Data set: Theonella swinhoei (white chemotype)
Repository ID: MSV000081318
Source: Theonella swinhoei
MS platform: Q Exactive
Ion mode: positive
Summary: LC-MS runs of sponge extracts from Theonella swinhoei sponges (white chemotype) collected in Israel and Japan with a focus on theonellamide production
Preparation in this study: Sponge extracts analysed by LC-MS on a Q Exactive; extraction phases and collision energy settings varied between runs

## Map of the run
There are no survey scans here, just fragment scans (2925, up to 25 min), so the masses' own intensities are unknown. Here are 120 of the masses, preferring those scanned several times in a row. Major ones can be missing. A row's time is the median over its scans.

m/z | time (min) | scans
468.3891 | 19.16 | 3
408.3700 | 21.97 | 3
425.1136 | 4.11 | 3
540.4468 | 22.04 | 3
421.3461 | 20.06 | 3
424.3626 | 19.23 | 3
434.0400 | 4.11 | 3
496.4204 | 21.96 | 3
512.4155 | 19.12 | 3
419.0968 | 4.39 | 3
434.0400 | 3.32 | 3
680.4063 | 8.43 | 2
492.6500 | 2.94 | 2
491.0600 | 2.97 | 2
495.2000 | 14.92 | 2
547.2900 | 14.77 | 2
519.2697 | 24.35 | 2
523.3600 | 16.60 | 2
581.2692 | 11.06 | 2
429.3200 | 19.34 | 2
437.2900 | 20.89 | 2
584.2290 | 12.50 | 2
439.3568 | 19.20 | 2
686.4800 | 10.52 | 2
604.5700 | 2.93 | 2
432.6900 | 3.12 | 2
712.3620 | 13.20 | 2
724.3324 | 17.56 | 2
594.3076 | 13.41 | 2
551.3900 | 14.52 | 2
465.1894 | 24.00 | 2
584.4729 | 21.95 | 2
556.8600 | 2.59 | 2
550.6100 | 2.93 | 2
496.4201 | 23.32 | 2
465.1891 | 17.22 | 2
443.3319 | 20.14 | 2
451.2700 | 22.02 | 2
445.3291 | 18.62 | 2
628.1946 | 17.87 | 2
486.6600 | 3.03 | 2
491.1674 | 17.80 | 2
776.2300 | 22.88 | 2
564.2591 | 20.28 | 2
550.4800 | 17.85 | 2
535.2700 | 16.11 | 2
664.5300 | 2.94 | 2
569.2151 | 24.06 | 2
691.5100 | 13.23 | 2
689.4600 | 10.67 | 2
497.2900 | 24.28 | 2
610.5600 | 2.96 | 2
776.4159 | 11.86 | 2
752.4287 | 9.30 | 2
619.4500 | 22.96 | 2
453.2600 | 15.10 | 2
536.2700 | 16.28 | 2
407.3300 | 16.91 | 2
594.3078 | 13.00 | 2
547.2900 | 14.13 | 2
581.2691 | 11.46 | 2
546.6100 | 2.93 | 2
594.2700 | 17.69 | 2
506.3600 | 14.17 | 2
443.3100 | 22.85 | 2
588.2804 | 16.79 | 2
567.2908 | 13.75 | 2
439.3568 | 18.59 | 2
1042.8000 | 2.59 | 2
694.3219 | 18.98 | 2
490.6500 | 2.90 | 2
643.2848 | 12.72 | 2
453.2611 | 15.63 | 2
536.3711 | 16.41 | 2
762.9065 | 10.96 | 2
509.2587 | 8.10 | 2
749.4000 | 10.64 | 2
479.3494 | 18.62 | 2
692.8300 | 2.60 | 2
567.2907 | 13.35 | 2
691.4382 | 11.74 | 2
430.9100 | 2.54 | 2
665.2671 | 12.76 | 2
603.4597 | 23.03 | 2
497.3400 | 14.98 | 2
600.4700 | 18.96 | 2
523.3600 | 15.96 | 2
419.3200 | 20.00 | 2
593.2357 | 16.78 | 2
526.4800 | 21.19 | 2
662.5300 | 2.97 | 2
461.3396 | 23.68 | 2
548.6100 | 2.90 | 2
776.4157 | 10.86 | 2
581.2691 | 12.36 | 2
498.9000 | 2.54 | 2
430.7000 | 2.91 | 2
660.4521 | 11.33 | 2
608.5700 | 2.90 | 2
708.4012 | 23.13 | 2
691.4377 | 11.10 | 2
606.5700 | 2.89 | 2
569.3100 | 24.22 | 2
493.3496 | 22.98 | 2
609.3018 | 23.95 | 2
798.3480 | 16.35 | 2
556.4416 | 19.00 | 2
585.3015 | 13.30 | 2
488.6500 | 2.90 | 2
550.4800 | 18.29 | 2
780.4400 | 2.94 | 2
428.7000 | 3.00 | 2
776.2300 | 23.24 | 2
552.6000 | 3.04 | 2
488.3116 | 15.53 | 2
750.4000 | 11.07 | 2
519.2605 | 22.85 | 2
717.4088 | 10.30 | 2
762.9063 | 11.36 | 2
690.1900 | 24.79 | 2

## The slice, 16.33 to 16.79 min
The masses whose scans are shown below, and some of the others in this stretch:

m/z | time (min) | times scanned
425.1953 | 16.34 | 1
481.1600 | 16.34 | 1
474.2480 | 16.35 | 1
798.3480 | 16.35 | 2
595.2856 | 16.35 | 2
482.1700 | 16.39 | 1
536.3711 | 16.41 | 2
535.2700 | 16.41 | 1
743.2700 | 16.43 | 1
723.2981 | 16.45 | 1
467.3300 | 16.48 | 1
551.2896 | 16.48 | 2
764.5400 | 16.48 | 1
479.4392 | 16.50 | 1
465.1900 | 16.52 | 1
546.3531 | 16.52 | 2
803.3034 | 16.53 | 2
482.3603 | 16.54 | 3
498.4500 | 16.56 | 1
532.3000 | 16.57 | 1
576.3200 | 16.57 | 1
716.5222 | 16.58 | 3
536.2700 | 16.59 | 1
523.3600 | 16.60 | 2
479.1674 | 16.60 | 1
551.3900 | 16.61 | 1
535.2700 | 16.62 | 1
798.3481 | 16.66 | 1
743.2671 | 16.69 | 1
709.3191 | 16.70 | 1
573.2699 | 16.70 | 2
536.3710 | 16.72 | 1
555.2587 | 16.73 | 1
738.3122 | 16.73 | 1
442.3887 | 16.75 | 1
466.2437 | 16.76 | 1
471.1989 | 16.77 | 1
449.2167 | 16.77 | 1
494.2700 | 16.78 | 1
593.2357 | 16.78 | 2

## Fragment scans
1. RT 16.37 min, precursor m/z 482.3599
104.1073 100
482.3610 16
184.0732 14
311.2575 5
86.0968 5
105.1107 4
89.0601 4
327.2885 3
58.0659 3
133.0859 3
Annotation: C24H52NO6P, seen as [M+H]+: LPC O-16:0. Alternative with the same formula: PC O-16:0.
Peak assignments:
- 482.3610: C24H53NO6P+ precursor
- 184.0732: C5H15NO4P+
- 104.1073: C5H14NO+
- 86.0968: C5H12N+

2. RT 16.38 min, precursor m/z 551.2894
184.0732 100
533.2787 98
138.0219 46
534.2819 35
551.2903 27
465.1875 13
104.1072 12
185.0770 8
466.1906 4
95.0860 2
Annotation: Low-mass fragments fit 104.1072 C5H14NO+.

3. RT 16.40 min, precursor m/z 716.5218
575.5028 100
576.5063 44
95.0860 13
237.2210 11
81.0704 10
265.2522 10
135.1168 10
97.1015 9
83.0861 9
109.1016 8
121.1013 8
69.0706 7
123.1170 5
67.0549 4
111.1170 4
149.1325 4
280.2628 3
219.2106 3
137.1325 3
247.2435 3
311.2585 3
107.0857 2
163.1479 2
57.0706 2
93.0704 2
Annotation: Level 3: PE 34:2 | C39H74NO8P | [M+H]+. Only the total of carbons and double bonds is known.
Peak assignments:
- 575.5028: C37H67O4+ loss of C2H8NO4P
- 237.2210: C16H29O+
- 135.1168: C10H15+
- 123.1170: C9H15+
- 121.1013: C9H13+
- 111.1170: C8H15+
- 109.1016: C8H13+
- 97.1015: C7H13+
- 95.0860: C7H11+
- 83.0861: C6H11+
- 81.0704: C6H9+
- 69.0706: C5H9+
- 67.0549: C5H7+

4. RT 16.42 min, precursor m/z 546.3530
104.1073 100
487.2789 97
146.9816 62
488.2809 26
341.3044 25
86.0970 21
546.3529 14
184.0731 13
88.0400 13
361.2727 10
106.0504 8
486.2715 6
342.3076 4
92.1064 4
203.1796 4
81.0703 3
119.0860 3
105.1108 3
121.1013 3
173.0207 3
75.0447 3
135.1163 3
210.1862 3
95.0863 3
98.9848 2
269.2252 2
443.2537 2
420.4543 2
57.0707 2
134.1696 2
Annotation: Tentative: LPC 18:0 (C26H54NO7P, [M+Na]+). Branching and the place of the chain on the backbone are not determined.
Peak assignments:
- 546.3529: C26H54NNaO7P+ precursor
- 487.2789: C23H45NaO7P+ loss of C3H9N
- 146.9816: C2H5NaO4P+
- 104.1073: C5H14NO+
- 86.0970: C5H12N+
- 57.0707: C4H9+

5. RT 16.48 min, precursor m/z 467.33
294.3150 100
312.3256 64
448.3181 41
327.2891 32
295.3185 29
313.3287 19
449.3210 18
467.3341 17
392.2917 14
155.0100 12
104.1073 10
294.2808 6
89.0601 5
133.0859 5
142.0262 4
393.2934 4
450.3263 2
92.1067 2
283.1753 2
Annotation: Low-mass fragments fit 104.1073 C5H14NO+, 89.0601 C4H9O2+.

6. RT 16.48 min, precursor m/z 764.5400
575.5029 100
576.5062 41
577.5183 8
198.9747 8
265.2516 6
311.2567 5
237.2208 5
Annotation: phosphatidylglycerol (or its isomer BMP); PG 34:2; C40H75O10P; [M+NH4]+. Sum composition; the individual chains are not resolved.
Peak assignments:
- 577.5183: C37H69O4+ loss of C3H10NO6P
- 575.5029: C37H67O4+

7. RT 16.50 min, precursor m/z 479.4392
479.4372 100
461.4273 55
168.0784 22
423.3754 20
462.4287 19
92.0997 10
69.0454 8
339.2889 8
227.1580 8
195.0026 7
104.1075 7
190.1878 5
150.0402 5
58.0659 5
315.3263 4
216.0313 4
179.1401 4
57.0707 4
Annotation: Low-mass fragments fit 104.1075 C5H14NO+, 69.0454 C3H5N2+, 58.0659 C3H8N+, 57.0707 C4H9+.

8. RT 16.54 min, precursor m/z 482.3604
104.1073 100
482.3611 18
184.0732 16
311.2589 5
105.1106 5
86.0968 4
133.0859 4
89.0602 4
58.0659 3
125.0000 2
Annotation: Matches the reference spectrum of LPC O-16:0: C24H52NO6P, ion [M+H]+. The spectrum does not separate it from PC O-16:0.
Peak assignments:
- 482.3611: C24H53NO6P+ precursor
- 184.0732: C5H15NO4P+
- 125.0000: C2H6O4P+
- 104.1073: C5H14NO+
- 86.0968: C5H12N+

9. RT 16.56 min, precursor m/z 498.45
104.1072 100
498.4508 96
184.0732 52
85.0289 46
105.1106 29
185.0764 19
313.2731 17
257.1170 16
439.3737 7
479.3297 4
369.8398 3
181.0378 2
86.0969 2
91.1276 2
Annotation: Low-mass fragments fit 104.1072 C5H14NO+, 85.0289 C4H5O2+.

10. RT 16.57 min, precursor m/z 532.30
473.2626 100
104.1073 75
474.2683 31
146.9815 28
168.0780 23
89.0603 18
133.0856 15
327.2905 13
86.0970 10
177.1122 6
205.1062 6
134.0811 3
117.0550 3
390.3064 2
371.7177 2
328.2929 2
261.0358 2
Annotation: Low-mass fragments fit 104.1073 C5H14NO+, 89.0603 C4H9O2+, 86.0970 C5H12N+.

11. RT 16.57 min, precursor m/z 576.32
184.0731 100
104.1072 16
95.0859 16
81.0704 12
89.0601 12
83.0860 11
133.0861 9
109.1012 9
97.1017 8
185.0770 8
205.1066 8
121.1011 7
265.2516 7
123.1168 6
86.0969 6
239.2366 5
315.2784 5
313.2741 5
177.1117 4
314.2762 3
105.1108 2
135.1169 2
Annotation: Low-mass fragments fit 133.0861 C6H13O3+, 123.1168 C9H15+, 121.1011 C9H13+, 109.1012 C8H13+, 104.1072 C5H14NO+, 97.1017 C7H13+, 95.0859 C7H11+, 89.0601 C4H9O2+, 86.0969 C5H12N+, 83.0860 C6H11+, 81.0704 C6H9+.

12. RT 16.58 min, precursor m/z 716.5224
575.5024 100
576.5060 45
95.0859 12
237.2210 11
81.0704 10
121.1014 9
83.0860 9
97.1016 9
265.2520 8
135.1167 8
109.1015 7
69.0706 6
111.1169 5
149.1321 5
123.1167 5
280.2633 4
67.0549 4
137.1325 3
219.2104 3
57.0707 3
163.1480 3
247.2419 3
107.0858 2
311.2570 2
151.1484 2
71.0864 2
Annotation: PE 34:2, C39H74NO8P, [M+H]+; phosphatidylethanolamine by its class-specific fragments.
Peak assignments:
- 280.2633: C18H34NO+
- 149.1321: C11H17+
- 135.1167: C10H15+
- 123.1167: C9H15+
- 121.1014: C9H13+
- 111.1169: C8H15+
- 109.1015: C8H13+
- 97.1016: C7H13+
- 95.0859: C7H11+
- 83.0860: C6H11+
- 81.0704: C6H9+
- 69.0706: C5H9+
- 67.0549: C5H7+

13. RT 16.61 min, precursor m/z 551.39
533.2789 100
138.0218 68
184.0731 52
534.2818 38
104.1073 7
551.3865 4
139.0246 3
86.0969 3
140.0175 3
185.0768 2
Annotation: Ion formula probably C28H57NO7P+. The selected precursor is its M+1 isotope peak.

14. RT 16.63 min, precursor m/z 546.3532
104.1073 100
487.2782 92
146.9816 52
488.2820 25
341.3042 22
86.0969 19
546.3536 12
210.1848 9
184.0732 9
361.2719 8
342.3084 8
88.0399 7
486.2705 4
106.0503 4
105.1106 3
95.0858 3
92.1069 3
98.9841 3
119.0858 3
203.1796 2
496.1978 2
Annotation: C26H54NO7P, seen as [M+Na]+: LPC 18:0. Branching and the place of the chain on the backbone are not determined.
Peak assignments:
- 546.3536: C26H54NNaO7P+ precursor
- 146.9816: C2H5NaO4P+
- 104.1073: C5H14NO+
- 86.0969: C5H12N+

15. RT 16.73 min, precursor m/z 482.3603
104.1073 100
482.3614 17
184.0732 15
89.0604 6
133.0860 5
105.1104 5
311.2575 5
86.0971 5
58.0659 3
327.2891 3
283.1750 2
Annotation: Low-mass fragments fit 104.1073 C5H14NO+, 89.0604 C4H9O2+.

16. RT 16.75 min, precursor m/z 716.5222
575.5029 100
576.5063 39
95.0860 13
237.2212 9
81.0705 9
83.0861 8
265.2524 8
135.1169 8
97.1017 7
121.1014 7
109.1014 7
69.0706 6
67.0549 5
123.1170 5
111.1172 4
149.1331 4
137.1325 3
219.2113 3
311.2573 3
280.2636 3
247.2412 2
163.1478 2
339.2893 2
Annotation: PE 34:2, C39H74NO8P, [M+H]+; phosphatidylethanolamine by its class-specific fragments.
Peak assignments:
- 575.5029: C37H67O4+ loss of C2H8NO4P
- 265.2524: C18H33O+
- 237.2212: C16H29O+
- 149.1331: C11H17+
- 135.1169: C10H15+
- 123.1170: C9H15+
- 121.1014: C9H13+
- 111.1172: C8H15+
- 109.1014: C8H13+
- 97.1017: C7H13+
- 95.0860: C7H11+
- 83.0861: C6H11+
- 81.0705: C6H9+
- 69.0706: C5H9+
- 67.0549: C5H7+

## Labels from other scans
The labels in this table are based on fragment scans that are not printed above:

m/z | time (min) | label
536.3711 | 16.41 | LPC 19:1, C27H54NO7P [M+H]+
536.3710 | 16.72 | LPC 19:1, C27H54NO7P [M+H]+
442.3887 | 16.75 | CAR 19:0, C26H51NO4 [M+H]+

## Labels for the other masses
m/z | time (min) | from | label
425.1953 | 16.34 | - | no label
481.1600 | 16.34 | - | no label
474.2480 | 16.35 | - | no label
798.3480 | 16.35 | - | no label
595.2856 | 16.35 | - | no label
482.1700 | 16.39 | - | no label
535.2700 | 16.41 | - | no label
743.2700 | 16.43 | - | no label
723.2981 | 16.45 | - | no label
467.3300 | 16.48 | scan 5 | no label
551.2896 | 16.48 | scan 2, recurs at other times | no label (perhaps background, or a peak's tail)
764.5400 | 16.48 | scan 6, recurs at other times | PG 34:2 or its isomer BMP, C40H75O10P [M+NH4]+ (perhaps background, or a peak's tail)
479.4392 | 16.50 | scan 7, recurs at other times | no label (perhaps background, or a peak's tail)
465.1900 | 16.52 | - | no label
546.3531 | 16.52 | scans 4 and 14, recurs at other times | putatively LPC 18:0, C26H54NO7P [M+Na]+ (perhaps background, or a peak's tail)
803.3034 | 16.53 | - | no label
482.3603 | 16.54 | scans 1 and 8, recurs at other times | putatively LPC O-16:0 or an isomer, C24H52NO6P [M+H]+ (perhaps background, or a peak's tail)
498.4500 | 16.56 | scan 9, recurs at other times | no label (perhaps background, or a peak's tail)
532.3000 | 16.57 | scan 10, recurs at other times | no label (perhaps background, or a peak's tail)
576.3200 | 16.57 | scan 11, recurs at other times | no label (perhaps background, or a peak's tail)
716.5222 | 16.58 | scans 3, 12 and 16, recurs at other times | PE 34:2, C39H74NO8P [M+H]+ (perhaps background, or a peak's tail)
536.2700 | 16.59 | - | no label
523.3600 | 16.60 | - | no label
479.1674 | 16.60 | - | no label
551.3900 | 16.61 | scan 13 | perhaps an isotope peak of C28H57NO7P+
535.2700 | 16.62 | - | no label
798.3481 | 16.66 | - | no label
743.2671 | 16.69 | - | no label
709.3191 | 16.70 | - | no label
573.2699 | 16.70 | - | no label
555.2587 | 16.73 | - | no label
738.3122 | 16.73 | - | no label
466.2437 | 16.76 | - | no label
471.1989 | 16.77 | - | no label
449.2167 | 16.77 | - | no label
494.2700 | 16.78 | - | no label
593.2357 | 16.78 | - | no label